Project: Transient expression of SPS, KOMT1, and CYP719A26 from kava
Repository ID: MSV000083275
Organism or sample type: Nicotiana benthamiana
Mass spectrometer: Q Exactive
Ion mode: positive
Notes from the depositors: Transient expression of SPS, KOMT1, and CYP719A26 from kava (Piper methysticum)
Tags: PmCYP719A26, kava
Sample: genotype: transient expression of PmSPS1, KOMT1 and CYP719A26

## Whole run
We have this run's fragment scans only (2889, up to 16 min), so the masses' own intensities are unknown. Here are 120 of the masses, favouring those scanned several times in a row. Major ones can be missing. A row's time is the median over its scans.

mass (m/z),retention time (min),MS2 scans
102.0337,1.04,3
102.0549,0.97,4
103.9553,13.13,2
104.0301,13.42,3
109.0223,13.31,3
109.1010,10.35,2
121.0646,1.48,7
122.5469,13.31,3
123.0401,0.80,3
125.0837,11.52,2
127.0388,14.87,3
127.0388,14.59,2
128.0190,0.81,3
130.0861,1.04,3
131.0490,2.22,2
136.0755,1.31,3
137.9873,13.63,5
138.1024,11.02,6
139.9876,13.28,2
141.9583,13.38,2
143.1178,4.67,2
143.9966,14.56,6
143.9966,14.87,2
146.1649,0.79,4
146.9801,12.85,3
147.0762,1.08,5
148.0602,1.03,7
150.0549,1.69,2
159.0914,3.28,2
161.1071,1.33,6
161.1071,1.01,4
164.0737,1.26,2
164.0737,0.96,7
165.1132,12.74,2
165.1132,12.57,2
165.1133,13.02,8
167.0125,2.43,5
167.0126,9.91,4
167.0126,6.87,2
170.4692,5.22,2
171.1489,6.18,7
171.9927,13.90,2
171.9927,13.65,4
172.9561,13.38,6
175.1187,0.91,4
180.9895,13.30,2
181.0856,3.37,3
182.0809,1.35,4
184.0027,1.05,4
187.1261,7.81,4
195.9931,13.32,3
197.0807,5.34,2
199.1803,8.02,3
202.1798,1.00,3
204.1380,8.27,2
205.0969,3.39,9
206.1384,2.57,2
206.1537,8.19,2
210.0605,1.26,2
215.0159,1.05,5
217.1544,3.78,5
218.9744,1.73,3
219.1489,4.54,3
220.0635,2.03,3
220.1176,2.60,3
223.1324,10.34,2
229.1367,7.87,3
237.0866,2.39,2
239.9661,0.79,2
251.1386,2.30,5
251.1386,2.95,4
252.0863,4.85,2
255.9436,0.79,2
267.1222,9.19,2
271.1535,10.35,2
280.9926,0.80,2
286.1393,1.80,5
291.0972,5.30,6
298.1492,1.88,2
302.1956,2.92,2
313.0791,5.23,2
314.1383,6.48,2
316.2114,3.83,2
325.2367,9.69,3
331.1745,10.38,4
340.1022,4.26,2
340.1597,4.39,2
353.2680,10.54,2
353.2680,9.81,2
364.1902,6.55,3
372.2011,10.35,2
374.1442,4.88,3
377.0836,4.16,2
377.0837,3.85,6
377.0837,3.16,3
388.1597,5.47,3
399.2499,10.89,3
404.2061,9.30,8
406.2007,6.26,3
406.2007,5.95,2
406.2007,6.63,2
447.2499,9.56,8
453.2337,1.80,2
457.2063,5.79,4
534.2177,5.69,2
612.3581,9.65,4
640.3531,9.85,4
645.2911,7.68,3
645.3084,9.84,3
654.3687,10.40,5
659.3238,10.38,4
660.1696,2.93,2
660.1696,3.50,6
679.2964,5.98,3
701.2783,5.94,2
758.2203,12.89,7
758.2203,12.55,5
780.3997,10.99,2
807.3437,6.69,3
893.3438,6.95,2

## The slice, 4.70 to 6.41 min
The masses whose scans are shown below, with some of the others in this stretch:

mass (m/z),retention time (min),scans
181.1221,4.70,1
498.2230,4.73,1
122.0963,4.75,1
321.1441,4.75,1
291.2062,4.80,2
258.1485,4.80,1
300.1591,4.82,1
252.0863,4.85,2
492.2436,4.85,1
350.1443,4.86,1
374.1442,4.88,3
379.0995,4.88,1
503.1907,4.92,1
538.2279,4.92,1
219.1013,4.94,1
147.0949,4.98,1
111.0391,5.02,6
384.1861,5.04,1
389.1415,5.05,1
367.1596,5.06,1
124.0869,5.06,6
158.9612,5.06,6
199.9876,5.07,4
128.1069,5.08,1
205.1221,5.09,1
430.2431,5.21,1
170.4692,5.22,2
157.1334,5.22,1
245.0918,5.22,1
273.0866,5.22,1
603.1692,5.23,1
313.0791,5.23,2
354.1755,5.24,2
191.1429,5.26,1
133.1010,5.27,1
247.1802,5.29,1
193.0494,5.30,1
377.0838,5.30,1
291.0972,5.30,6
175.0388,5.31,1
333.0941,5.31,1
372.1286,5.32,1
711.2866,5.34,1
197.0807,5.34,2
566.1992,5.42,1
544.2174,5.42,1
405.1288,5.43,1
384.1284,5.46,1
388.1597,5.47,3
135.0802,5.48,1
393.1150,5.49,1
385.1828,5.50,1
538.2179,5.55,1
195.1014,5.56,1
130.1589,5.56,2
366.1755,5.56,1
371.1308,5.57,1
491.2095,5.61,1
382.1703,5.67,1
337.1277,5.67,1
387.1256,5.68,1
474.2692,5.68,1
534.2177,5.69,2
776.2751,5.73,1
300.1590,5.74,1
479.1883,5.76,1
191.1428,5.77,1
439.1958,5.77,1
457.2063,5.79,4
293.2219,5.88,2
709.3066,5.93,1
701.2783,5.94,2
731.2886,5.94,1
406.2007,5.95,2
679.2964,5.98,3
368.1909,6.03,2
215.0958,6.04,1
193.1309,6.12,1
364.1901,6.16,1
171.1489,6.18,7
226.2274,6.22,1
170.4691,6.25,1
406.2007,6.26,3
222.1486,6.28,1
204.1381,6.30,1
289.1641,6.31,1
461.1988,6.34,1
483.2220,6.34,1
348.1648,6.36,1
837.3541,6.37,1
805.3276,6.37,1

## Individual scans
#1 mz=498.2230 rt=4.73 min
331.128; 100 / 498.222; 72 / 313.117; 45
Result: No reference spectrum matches. Formula candidates: C26H32N3O7+ 0.43.

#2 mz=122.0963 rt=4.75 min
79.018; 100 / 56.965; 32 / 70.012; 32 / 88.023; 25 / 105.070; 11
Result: Best ion formula, uncertain: C8H12N+. The call may need more than this one scan. Some main peaks are unassigned, so the spectrum may be mixed.

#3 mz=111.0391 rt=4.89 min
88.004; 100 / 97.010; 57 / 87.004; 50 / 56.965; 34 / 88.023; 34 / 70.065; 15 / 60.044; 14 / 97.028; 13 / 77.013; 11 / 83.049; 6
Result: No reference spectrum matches. Formula: undetermined. Fragments with one fitting formula: 60.044 C2H6NO+.

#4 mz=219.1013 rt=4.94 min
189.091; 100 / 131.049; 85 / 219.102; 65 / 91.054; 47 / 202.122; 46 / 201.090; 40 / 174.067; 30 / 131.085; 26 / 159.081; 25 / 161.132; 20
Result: Composition C13H15O3+; not identified further. This scan alone may not settle the call.
Annotated peaks: 91.054 C7H7+; 131.049 C9H7O+ (C4H8O2 lost); 131.085 C10H11+ (C3H4O3 lost); 159.081 C11H11O+ (C2H4O2 lost); 174.067 C11H10O2+•; 189.091 C12H13O2+ (CH2O lost); 201.090 C13H13O2+ (H2O lost); 219.102 C13H15O3+ precursor

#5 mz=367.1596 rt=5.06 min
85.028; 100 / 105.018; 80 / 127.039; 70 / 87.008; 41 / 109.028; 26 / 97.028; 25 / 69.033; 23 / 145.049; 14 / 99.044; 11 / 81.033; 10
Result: Likely formula C15H26O10 ([M+H]+, ion C15H27O10+).
Candidates for C15H26O10 [M+H]+, with the chance of each: 15% CCCCOCCOC1OC(COC(=O)CC(=O)O)C(O)C(O)C1O (in silico); 85% none of these
Annotated peaks: 69.033 C4H5O+; 81.033 C5H5O+; 85.028 C4H5O2+; 87.008 C3H3O3+; 97.028 C5H5O2+; 99.044 C5H7O2+; 105.018 C3H5O4+; 109.028 C6H5O2+; 127.039 C6H7O3+; 145.049 C6H9O4+

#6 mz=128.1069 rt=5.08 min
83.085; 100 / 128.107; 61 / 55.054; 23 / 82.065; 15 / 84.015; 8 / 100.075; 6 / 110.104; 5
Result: Composition C7H14NO+; not identified further.
Candidates for C7H13NO [M+H]+, with the chance of each: 37% N-Cyclohexylformamide, O=CNC1CCCCC1; 6% Cyclohexanecarboxamide, NC(=O)C1CCCCC1; 57% none of these
Annotated peaks: 55.054 C4H7+ (C3H7NO lost); 82.065 C5H8N+ (C2H6O lost); 83.085 C6H11+ (CH3NO lost); 100.075 C5H10NO+ (C2H4 lost); 128.107 C7H14NO+ precursor

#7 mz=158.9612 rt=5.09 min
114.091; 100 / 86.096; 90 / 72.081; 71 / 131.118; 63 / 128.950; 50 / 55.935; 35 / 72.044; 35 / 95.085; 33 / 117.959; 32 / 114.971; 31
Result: Likely iron adduct ion: FeC3H5NO3+. This scan alone may not settle the call.

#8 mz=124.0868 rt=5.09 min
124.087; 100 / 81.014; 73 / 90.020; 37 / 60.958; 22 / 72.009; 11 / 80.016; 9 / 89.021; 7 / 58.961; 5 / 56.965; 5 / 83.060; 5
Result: Best ion formula, uncertain: C6H10N3+. Some main peaks are unassigned, so the spectrum may be mixed.

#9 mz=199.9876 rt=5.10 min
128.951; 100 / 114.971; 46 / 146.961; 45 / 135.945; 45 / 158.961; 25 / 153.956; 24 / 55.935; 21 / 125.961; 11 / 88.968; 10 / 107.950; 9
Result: Likely inorganic or metal-containing ion.

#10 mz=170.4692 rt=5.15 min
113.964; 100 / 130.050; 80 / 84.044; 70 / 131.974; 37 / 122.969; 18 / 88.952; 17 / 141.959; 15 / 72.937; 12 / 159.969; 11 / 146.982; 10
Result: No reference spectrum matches. Formula: undetermined.

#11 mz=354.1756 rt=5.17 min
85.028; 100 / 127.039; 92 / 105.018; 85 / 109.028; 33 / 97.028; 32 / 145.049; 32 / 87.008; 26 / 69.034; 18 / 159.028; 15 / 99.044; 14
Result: Likely formula C14H24O9 ([M+NH4]+, ion C14H28NO9+). Class: Fatty Acyls.
Candidates for C14H24O9 [M+NH4]+, with the chance of each: 7% CC(C)CCOC1OC(COC(=O)CC(=O)O)C(O)C(O)C1O (in silico); 5% CCCCCOC1OC(COC(=O)CC(=O)O)C(O)C(O)C1O (in silico); 88% none of these
Annotated peaks: 69.034 C4H5O+; 85.028 C4H5O2+; 87.008 C3H3O3+; 97.028 C5H5O2+; 99.044 C5H7O2+; 105.018 C3H5O4+; 109.028 C6H5O2+; 127.039 C6H7O3+; 145.049 C6H9O4+; 159.028 C6H7O5+

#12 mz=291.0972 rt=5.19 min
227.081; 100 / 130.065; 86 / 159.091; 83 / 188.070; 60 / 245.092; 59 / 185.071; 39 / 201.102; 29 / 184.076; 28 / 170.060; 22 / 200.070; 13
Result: Tentatively Malonyltryptophan, O=C(O)CC(=O)NC(Cc1c[nH]c2ccccc12)C(=O)O (C14H14N2O5, [M+H]+).
Candidates for C14H14N2O5 [M+H]+, with the chance of each: 68% Malonyltryptophan, O=C(O)CC(=O)NC(Cc1c[nH]c2ccccc12)C(=O)O; 32% none of these
Annotated peaks: 130.065 C9H8N+; 159.091 C10H11N2+; 170.060 C11H8NO+; 184.076 C12H10NO+; 185.071 C11H9N2O+; 188.070 C11H10NO2+; 200.070 C12H10NO2+ (C2H5NO3 lost); 201.102 C12H13N2O+ (C2H2O4 lost); 227.081 C13H11N2O2+ (CH2O2 + H2O lost); 245.092 C13H13N2O3+ (CH2O2 lost)

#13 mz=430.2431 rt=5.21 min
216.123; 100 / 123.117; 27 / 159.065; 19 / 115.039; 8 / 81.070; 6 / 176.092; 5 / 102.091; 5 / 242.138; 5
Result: Composition C21H36NO8+; not identified further.
Annotated peaks: 81.070 C6H9+; 102.091 C5H12NO+; 115.039 C5H7O3+; 123.117 C9H15+; 159.065 C7H11O4+; 176.092 C7H14NO4+; 216.123 C10H18NO4+; 242.138 C12H20NO4+

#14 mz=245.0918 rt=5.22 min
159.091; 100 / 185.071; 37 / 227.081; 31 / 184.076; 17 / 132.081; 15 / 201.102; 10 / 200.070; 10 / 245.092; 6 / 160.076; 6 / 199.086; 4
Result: Composition C13H13N2O3+; not identified further.
Annotated peaks: 132.081 C9H10N+; 159.091 C10H11N2+ (C3H2O3 lost); 160.076 C10H10NO+ (C3H3NO2 lost); 184.076 C12H10NO+ (CH3NO2 lost); 185.071 C11H9N2O+ (C2H4O2 lost); 199.086 C12H11N2O+ (CH2O2 lost); 200.070 C12H10NO2+ (CH3NO lost); 201.102 C12H13N2O+ (CO2 lost); 227.081 C13H11N2O2+ (H2O lost); 245.092 C13H13N2O3+ precursor

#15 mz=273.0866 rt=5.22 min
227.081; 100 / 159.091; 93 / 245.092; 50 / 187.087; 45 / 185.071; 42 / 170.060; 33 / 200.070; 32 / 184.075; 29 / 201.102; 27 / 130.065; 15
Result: Elutes with scan 12, and the two masses fit one molecule, C14H14N2O5, as [M+H]+ there and [M+H-H2O]+ here. The ion is then C14H13N2O4+.
Annotated peaks: 130.065 C9H8N+; 159.091 C10H11N2+; 170.060 C11H8NO+; 184.075 C12H10NO+ (C2H3NO3 lost); 185.071 C11H9N2O+ (C3H4O3 lost); 187.087 C11H11N2O+ (C3H2O3 lost); 200.070 C12H10NO2+ (C2H3NO2 lost); 201.102 C12H13N2O+ (C2O3 lost); 227.081 C13H11N2O2+ (CH2O2 lost); 245.092 C13H13N2O3+ (CO lost)

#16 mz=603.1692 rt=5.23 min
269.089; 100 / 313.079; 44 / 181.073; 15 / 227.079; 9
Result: Elutes with scan 12, and together they fit one molecule, C14H14N2O5, as [M+H]+ there and [2M+Na]+ here. So this ion is probably C28H28N4NaO10+.
Annotated peaks: 181.073 C10H10N2Na+; 227.079 C11H12N2NaO2+; 269.089 C13H14N2NaO3+; 313.079 C14H14N2NaO5+

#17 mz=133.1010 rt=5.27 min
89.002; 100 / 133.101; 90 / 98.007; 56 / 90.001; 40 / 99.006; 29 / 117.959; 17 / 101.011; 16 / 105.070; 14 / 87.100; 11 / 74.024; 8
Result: Composition C10H13+; not identified further. May be an in-source fragment. Some main peaks are unassigned, so the spectrum may be mixed.

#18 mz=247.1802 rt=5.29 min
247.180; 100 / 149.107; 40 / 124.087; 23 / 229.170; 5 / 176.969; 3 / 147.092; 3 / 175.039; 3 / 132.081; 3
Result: Likely formula C15H22N2O ([M+H]+, ion C15H23N2O+).
Candidates for C15H22N2O [M+H]+, with the chance of each: 44% CCCCCC(=O)N1CCCC1c1cccnc1; 5% CC(C)CCC(=O)N1CCCC1c1cccnc1 (in silico); 51% none of these
Annotated peaks: 132.081 C9H10N+; 147.092 C9H11N2+; 149.107 C9H13N2+ (C6H10O lost); 229.170 C15H21N2+ (H2O lost); 247.180 C15H23N2O+ precursor

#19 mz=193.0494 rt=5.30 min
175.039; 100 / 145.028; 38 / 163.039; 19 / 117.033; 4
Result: Composition C10H9O4+; not identified further.
Annotated peaks: 117.033 C8H5O+ (C2H4O3 lost); 145.028 C9H5O2+ (CH4O2 lost); 163.039 C9H7O3+ (CH2O lost); 175.039 C10H7O3+ (H2O lost)

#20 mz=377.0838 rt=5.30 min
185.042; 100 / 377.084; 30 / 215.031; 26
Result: Likely formula C16H18O9 ([M+Na]+, ion C16H18NaO9+).
Candidates for C16H18O9 [M+Na]+, with the chance of each: 22% Scopolin, COc1cc2ccc(=O)oc2cc1OC1OC(CO)C(O)C(O)C1O; 5% COc1cc(=O)c2c(OC3OC(CO)C(O)C(O)C3O)cccc2o1; 73% none of these
Annotated peaks: 185.042 C6H10NaO5+; 215.031 C10H8NaO4+; 377.084 C16H18NaO9+ precursor

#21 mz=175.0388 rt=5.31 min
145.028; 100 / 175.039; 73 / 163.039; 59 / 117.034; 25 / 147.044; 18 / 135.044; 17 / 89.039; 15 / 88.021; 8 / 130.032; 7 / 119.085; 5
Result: Composition C10H7O3+; not identified further.
Annotated peaks: 89.039 C7H5+ (C3H2O3 lost); 117.034 C8H5O+ (C2H2O2 lost); 145.028 C9H5O2+ (CH2O lost); 147.044 C9H7O2+ (CO lost); 175.039 C10H7O3+ precursor

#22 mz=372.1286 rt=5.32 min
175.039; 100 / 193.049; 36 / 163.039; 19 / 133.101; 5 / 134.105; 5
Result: Appears at about the same time as scan 20, and together they fit one molecule, C16H18O9, as [M+Na]+ there and [M+NH4]+ here. So this ion is probably C16H22NO9+.
Annotated peaks: 133.101 C10H13+; 163.039 C9H7O3+; 175.039 C10H7O3+; 193.049 C10H9O4+

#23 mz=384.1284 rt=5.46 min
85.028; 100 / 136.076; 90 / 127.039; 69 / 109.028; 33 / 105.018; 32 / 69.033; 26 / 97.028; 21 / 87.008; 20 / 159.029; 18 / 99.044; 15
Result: Composition C17H22NO9+; not identified further.
Annotated peaks: 69.033 C4H5O+; 85.028 C4H5O2+; 87.008 C3H3O3+; 97.028 C5H5O2+; 99.044 C5H7O2+; 105.018 C3H5O4+; 109.028 C6H5O2+; 127.039 C6H7O3+; 136.076 C8H10NO+; 159.029 C6H7O5+

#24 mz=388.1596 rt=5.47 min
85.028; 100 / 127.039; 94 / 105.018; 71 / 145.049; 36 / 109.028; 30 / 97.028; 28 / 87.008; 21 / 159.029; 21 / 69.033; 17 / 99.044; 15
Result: Likely formula C17H22O9 ([M+NH4]+, ion C17H26NO9+). Class: Organooxygen compounds.
Candidates for C17H22O9 [M+NH4]+, with the chance of each: 15% O=C(O)CC(=O)OCC1OC(OCCc2ccccc2)C(O)C(O)C1O (in silico); 85% none of these
Annotated peaks: 69.033 C4H5O+; 85.028 C4H5O2+; 87.008 C3H3O3+; 97.028 C5H5O2+; 99.044 C5H7O2+; 105.018 C3H5O4+; 109.028 C6H5O2+; 127.039 C6H7O3+; 145.049 C6H9O4+; 159.029 C6H7O5+

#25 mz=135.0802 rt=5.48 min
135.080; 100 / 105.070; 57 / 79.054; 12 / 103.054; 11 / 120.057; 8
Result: Composition C9H11O+; not identified further.
Annotated peaks: 79.054 C6H7+ (C3H4O lost); 103.054 C8H7+ (CH4O lost); 105.070 C8H9+ (CH2O lost); 120.057 C8H8O+•; 135.080 C9H11O+ precursor

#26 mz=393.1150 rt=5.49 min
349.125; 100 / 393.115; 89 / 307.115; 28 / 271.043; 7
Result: Elutes with scan 24, and the two masses fit one molecule, C17H22O9, as [M+NH4]+ there and [M+Na]+ here. The ion is then C17H22NaO9+.
Annotated peaks: 271.043 C9H12NaO8+; 307.115 C14H20NaO6+ (C3H2O3 lost); 349.125 C16H22NaO7+ (CO2 lost); 393.115 C17H22NaO9+ precursor

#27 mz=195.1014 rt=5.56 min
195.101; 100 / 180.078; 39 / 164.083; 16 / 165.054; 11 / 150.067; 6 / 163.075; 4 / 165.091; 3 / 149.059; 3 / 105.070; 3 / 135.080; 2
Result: Composition C11H15O3+; not identified further.
Annotated peaks: 105.070 C8H9+ (C3H6O3 lost); 135.080 C9H11O+ (C2H4O2 lost); 149.059 C9H9O2+ (C2H6O lost); 150.067 C9H10O2+•; 163.075 C10H11O2+ (CH4O lost); 164.083 C10H12O2+•; 165.054 C9H9O3+ (C2H6 lost); 165.091 C10H13O2+ (CH2O lost); 180.078 C10H12O3+•; 195.101 C11H15O3+ precursor

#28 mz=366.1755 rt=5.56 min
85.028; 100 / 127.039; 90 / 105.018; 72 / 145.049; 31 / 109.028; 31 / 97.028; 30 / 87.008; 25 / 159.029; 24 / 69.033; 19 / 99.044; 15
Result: Likely formula C15H24O9 ([M+NH4]+, ion C15H28NO9+).
Candidates for C15H24O9 [M+NH4]+, with the chance of each: 43% CCC=CCCOC1OC(COC(=O)CC(=O)O)C(O)C(O)C1O; 57% none of these
Annotated peaks: 69.033 C4H5O+; 85.028 C4H5O2+; 87.008 C3H3O3+; 97.028 C5H5O2+; 99.044 C5H7O2+; 105.018 C3H5O4+; 109.028 C6H5O2+; 127.039 C6H7O3+; 145.049 C6H9O4+; 159.029 C6H7O5+

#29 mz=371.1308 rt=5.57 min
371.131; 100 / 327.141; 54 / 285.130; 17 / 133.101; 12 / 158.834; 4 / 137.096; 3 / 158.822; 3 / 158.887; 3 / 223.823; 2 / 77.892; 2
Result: Comes out with scan 28, and together they fit one molecule, C15H24O9, as [M+NH4]+ there and [M+Na]+ here. That would make the ion C15H24NaO9+.
Candidates for C15H24O9 [M+Na]+, with the chance of each: 45% CCC=CCCOC1OC(COC(=O)CC(=O)O)C(O)C(O)C1O; 55% none of these
Annotated peaks: 133.101 C10H13+; 137.096 C9H13O+; 285.130 C12H22NaO6+ (C3H2O3 lost); 327.141 C14H24NaO7+ (CO2 lost); 371.131 C15H24NaO9+ precursor

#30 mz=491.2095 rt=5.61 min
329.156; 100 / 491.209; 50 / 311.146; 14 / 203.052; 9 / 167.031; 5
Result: Likely formula C20H36O12 ([M+Na]+, ion C20H36NaO12+).
Annotated peaks: 167.031 C6H8NaO4+; 203.052 C6H12NaO6+; 311.146 C14H24NaO6+; 329.156 C14H26NaO7+; 491.209 C20H36NaO12+ precursor

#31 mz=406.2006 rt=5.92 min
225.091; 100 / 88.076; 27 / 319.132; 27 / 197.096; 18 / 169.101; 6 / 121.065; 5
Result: Likely formula C25H27NO4 ([M+H]+, ion C25H28NO4+).
Annotated peaks: 88.076 C4H10NO+; 121.065 C8H9O+; 169.101 C13H13+; 197.096 C14H13O+; 225.091 C15H13O2+; 319.132 C21H19O3+ (C4H9NO lost)

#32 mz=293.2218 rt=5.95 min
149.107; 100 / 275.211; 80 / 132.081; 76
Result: Likely formula C17H28N2O2 ([M+H]+, ion C17H29N2O2+).
Candidates for C17H28N2O2 [M+H]+, with the chance of each: 20% CCCCCCCC(=O)NCCCC(O)c1cccnc1 (in silico); 80% none of these
Annotated peaks: 132.081 C9H10N+; 149.107 C9H13N2+; 275.211 C17H27N2O+ (H2O lost)

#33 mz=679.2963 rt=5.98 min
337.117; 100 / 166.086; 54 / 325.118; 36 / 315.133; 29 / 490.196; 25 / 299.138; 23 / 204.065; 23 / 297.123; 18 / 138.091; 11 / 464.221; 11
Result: Tentatively Hv-NCC-1, COC(=O)C1C(=O)c2c([nH]c(Cc3[nH]c(C=O)c(C)c3CCO)c2C)C1c1[nH]c(CC2NC(=O)C(C(O)CO)=C2C)c(C)c1CCC(=O)O (C35H42N4O10, [M+H]+).
Candidates for C35H42N4O10 [M+H]+, with the chance of each: 56% Hv-NCC-1, COC(=O)C1C(=O)c2c([nH]c(Cc3[nH]c(C=O)c(C)c3CCO)c2C)C1c1[nH]c(CC2NC(=O)C(C(O)CO)=C2C)c(C)c1CCC(=O)O; 44% none of these
Annotated peaks: 138.091 C8H12NO+; 166.086 C9H12NO2+; 204.065 C11H10NO3+; 297.123 C17H17N2O3+; 299.138 C17H19N2O3+; 315.133 C17H19N2O4+; 325.118 C18H17N2O4+; 337.117 C19H17N2O4+; 464.221 C31H30NO3+; 490.196 C27H28N3O6+

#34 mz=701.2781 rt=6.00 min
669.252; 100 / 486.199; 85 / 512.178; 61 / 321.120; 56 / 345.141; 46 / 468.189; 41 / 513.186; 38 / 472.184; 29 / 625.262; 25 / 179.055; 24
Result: Appears at about the same time as scan 33, and together they fit one molecule, C35H42N4O10, as [M+H]+ there and [M+Na]+ here. So this ion is probably C35H42N4NaO10+.
Candidates for C35H42N4O10 [M+Na]+, with the chance of each: 40% Hv-NCC-1, COC(=O)C1C(=O)c2c([nH]c(Cc3[nH]c(C=O)c(C)c3CCO)c2C)C1c1[nH]c(CC2NC(=O)C(C(O)CO)=C2C)c(C)c1CCC(=O)O; 60% none of these
Annotated peaks: 179.055 C6H11O6+; 321.120 C17H18N2NaO3+; 345.141 C16H22N2NaO5+; 468.189 C26H27N3NaO4+; 472.184 C25H27N3NaO5+; 486.199 C26H29N3NaO5+; 512.178 C27H27N3NaO6+; 625.262 C33H38N4NaO7+ (C2H4O3 lost); 669.252 C34H38N4NaO9+ (CH4O lost)

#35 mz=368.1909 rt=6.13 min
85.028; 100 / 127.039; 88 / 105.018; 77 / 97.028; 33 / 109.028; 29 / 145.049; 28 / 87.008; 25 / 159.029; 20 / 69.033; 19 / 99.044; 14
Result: Likely formula C15H26O9 ([M+NH4]+, ion C15H30NO9+).
Candidates for C15H26O9 [M+NH4]+, with the chance of each: 18% CCCCCCOC1OC(COC(=O)CC(=O)O)C(O)C(O)C1O (in silico); 82% none of these
Annotated peaks: 69.033 C4H5O+; 85.028 C4H5O2+; 87.008 C3H3O3+; 97.028 C5H5O2+; 99.044 C5H7O2+; 105.018 C3H5O4+; 109.028 C6H5O2+; 127.039 C6H7O3+; 145.049 C6H9O4+; 159.029 C6H7O5+

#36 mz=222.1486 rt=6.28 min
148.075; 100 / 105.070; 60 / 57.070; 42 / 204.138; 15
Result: Composition C13H20NO2+; not identified further.
Annotated peaks: 57.070 C4H9+; 105.070 C8H9+; 148.075 C9H10NO+ (C4H10O lost); 204.138 C13H18NO+ (H2O lost)

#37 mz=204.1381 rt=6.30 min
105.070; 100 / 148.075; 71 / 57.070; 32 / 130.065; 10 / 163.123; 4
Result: Composition C13H18NO+; not identified further.
Annotated peaks: 57.070 C4H9+; 105.070 C8H9+ (C5H9NO lost); 130.065 C9H8N+ (C4H10O lost); 148.075 C9H10NO+ (C4H8 lost)

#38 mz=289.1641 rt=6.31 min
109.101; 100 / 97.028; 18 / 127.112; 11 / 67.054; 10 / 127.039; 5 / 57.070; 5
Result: Composition C14H25O6+; not identified further.
Annotated peaks: 57.070 C4H9+; 67.054 C5H7+; 97.028 C5H5O2+; 109.101 C8H13+; 127.039 C6H7O3+; 127.112 C8H15O+

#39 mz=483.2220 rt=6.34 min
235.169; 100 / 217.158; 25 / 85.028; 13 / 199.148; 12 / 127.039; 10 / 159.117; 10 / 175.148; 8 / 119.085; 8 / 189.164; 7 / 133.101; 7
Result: Composition C24H35O10+; not identified further. Class: Prenol lipids.
Annotated peaks: 85.028 C4H5O2+; 119.085 C9H11+; 127.039 C6H7O3+; 133.101 C10H13+; 159.117 C12H15+; 175.148 C13H19+; 189.164 C14H21+; 199.148 C15H19+; 217.158 C15H21O+; 235.169 C15H23O2+

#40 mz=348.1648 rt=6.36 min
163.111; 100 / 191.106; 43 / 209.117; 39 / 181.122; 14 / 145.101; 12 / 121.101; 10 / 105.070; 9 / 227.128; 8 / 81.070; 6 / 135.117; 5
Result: Likely formula C15H22O8 ([M+NH4]+, ion C15H26NO8+).
Annotated peaks: 81.070 C6H9+; 105.070 C8H9+; 121.101 C9H13+; 135.117 C10H15+; 145.101 C11H13+; 163.111 C11H15O+; 181.122 C11H17O2+; 191.106 C12H15O2+; 209.117 C12H17O3+; 227.128 C12H19O4+

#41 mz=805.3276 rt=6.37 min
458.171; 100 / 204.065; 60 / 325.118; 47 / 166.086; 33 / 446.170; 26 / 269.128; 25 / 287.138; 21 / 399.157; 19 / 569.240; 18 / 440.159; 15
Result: Tentative: Ep-PxB-5 (C41H48N4O13, [M+H]+), C=CC1=C(C)C(=Cc2[nH]c(C3c4[nH]c(Cc5[nH]c(C=O)c(C)c5CCOC5OC(CO)C(O)C(O)C5O)c(C)c4C(=O)C3C(=O)OC)c(CCC(=O)O)c2C)NC1=O, or a close isomer.
Annotated peaks: 166.086 C9H12NO2+; 204.065 C11H10NO3+; 269.128 C16H17N2O2+; 287.138 C16H19N2O3+; 325.118 C18H17N2O4+; 399.157 C24H21N3O3+•; 440.159 C26H22N3O4+; 446.170 C25H24N3O5+; 458.171 C26H24N3O5+; 569.240 C32H33N4O6+

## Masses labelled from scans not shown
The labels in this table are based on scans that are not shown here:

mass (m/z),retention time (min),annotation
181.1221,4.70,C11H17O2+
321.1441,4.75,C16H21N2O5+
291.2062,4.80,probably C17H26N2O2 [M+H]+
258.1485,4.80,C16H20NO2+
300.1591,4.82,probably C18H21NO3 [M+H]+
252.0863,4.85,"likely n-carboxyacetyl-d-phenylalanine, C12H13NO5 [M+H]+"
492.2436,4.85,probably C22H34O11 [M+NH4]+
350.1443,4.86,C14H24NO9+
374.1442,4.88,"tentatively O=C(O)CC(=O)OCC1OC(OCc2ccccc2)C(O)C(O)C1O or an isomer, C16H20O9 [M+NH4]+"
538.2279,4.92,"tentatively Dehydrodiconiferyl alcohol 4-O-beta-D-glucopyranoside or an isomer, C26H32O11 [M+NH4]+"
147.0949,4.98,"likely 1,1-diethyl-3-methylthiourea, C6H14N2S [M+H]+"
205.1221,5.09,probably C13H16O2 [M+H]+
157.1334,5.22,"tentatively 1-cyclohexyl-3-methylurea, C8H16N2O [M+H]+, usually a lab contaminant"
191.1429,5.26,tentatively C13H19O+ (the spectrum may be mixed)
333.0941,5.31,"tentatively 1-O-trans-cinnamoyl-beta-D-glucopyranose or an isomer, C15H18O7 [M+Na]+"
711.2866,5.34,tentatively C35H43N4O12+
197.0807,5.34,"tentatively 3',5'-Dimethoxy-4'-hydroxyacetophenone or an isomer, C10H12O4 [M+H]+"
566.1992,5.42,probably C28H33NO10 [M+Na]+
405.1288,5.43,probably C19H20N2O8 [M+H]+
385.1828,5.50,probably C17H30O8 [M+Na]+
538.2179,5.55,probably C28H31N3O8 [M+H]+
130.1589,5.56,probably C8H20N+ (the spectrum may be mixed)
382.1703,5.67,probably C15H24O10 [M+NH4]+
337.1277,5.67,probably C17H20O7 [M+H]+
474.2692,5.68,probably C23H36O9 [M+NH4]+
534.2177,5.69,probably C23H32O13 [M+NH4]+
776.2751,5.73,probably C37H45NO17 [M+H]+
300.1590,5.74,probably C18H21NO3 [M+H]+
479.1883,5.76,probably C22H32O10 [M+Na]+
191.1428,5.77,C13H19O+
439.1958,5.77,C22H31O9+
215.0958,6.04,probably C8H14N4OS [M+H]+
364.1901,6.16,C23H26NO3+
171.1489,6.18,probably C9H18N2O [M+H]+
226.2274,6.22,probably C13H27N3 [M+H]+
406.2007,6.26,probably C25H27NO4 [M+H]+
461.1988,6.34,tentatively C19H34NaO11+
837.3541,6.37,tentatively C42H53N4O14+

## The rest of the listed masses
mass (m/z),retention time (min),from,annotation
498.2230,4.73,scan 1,no label
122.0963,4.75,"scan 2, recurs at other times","tentatively C8H12N+ (the spectrum may be mixed) (perhaps background, or a peak's tail)"
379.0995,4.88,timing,probably [M+Na]+ of the molecule that gives 374.1442 (tentatively O=C(O)CC(=O)OCC1OC(OCc2ccccc2)C(O)C(O)C1O or an isomer)
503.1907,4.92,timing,probably [M+H-H2O]+ of the molecule that gives 538.2279 (C26H32O11)
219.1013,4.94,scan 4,probably C13H15O3+
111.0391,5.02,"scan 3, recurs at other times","no label (perhaps background, or a peak's tail)"
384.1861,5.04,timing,probably [M+NH4]+ of the molecule that gives 367.1596 (C15H26O10)
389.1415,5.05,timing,probably [M+Na]+ of the molecule that gives 367.1596 (C15H26O10)
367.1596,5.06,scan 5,probably C15H26O10 [M+H]+
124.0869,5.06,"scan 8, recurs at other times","tentatively C6H10N3+ (the spectrum may be mixed) (perhaps background, or a peak's tail)"
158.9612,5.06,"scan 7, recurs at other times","probably an iron adduct ion (perhaps background, or a peak's tail)"
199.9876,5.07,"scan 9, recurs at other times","probably an inorganic or metal-containing ion (perhaps background, or a peak's tail)"
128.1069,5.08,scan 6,C7H14NO+
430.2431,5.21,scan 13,C21H36NO8+
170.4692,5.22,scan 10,no label
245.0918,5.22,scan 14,C13H13N2O3+
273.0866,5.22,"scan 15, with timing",probably [M+H-H2O]+ of the molecule that gives 291.0972 (tentatively Malonyltryptophan)
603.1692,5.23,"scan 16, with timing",probably [2M+Na]+ of the molecule that gives 291.0972 (tentatively Malonyltryptophan)
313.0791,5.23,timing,probably [M+Na]+ of the molecule that gives 291.0972 (tentatively Malonyltryptophan)
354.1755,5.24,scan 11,probably C14H24O9 [M+NH4]+
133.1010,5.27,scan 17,probably C10H13+ (the spectrum may be mixed)
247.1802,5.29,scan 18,probably C15H22N2O [M+H]+
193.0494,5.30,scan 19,C10H9O4+
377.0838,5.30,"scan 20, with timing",probably [M+Na]+ of the molecule that gives 372.1286 (C16H18O9)
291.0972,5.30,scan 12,"tentatively Malonyltryptophan, C14H14N2O5 [M+H]+"
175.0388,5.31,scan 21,C10H7O3+
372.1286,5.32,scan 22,probably C16H18O9 [M+NH4]+
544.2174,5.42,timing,probably [M+H]+ of the molecule that gives 566.1992 (C28H33NO10)
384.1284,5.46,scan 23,C17H22NO9+
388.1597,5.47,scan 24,probably C17H22O9 [M+NH4]+
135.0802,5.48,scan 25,C9H11O+
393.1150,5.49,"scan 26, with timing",probably [M+Na]+ of the molecule that gives 388.1597 (C17H22O9)
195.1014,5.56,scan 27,C11H15O3+
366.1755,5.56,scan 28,probably C15H24O9 [M+NH4]+
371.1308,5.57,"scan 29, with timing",probably [M+Na]+ of the molecule that gives 366.1755 (C15H24O9)
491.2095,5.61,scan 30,probably C20H36O12 [M+Na]+
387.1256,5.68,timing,probably [M+Na]+ of the molecule that gives 382.1703 (C15H24O10)
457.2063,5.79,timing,probably [M+H]+ of the molecule that gives 479.1883 (C22H32O10)
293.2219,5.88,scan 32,probably C17H28N2O2 [M+H]+
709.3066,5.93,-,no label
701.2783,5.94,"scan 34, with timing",probably [M+Na]+ of the molecule that gives 679.2964 (tentatively Hv-NCC-1)
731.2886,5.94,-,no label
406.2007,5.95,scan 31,probably C25H27NO4 [M+H]+
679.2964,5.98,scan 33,"tentatively Hv-NCC-1, C35H42N4O10 [M+H]+"
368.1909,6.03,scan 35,probably C15H26O9 [M+NH4]+
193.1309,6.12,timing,probably [M+Na]+ of the molecule that gives 171.1489 (C9H18N2O)
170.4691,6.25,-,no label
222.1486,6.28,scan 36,C13H20NO2+
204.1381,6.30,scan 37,C13H18NO+
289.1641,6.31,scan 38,C14H25O6+
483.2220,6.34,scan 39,C24H35O10+
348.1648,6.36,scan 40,probably C15H22O8 [M+NH4]+
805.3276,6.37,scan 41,"tentatively Ep-PxB-5 or an isomer, C41H48N4O13 [M+H]+"

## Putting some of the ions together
- At 4.88 min, 2 masses probably come from one molecule, tentatively O=C(O)CC(=O)OCC1OC(OCc2ccccc2)C(O)C(O)C1O or an isomer (C16H20O9): 374.1442 [M+NH4]+ and 379.0995 [M+Na]+.
- At 4.92 min, 2 masses probably come from one molecule, tentatively Dehydrodiconiferyl alcohol 4-O-beta-D-glucopyranoside or an isomer (C26H32O11): 538.2279 [M+NH4]+ and 503.1907 [M+H-H2O]+.
- At 5.06 min, 3 masses probably come from one molecule, C15H26O10: 367.1596 [M+H]+, 389.1415 [M+Na]+ and 384.1861 [M+NH4]+.
- At 5.30 min, 4 masses probably come from one molecule, tentatively Malonyltryptophan (C14H14N2O5): 291.0972 [M+H]+, 313.0791 [M+Na]+, 273.0866 [M+H-H2O]+ and 603.1692 [2M+Na]+.
- At 5.32 min, 2 masses probably come from one molecule, C16H18O9: 372.1286 [M+NH4]+ and 377.0838 [M+Na]+.
- At 5.42 min, 2 masses probably come from one molecule, C28H33NO10: 566.1992 [M+Na]+ and 544.2174 [M+H]+.
- At 5.47 min, 2 masses probably come from one molecule, C17H22O9: 388.1597 [M+NH4]+ and 393.1150 [M+Na]+.
- At 5.56 min, 2 masses probably come from one molecule, C15H24O9: 366.1755 [M+NH4]+ and 371.1308 [M+Na]+.
- At 5.67 min, 2 masses probably come from one molecule, C15H24O10: 382.1703 [M+NH4]+ and 387.1256 [M+Na]+.
- At 5.76 min, 2 masses probably come from one molecule, C22H32O10: 479.1883 [M+Na]+ and 457.2063 [M+H]+.
- At 5.98 min, 2 masses probably come from one molecule, tentatively Hv-NCC-1 (C35H42N4O10): 679.2964 [M+H]+ and 701.2783 [M+Na]+.
- At 6.18 min, 2 masses probably come from one molecule, C9H18N2O: 171.1489 [M+H]+ and 193.1309 [M+Na]+.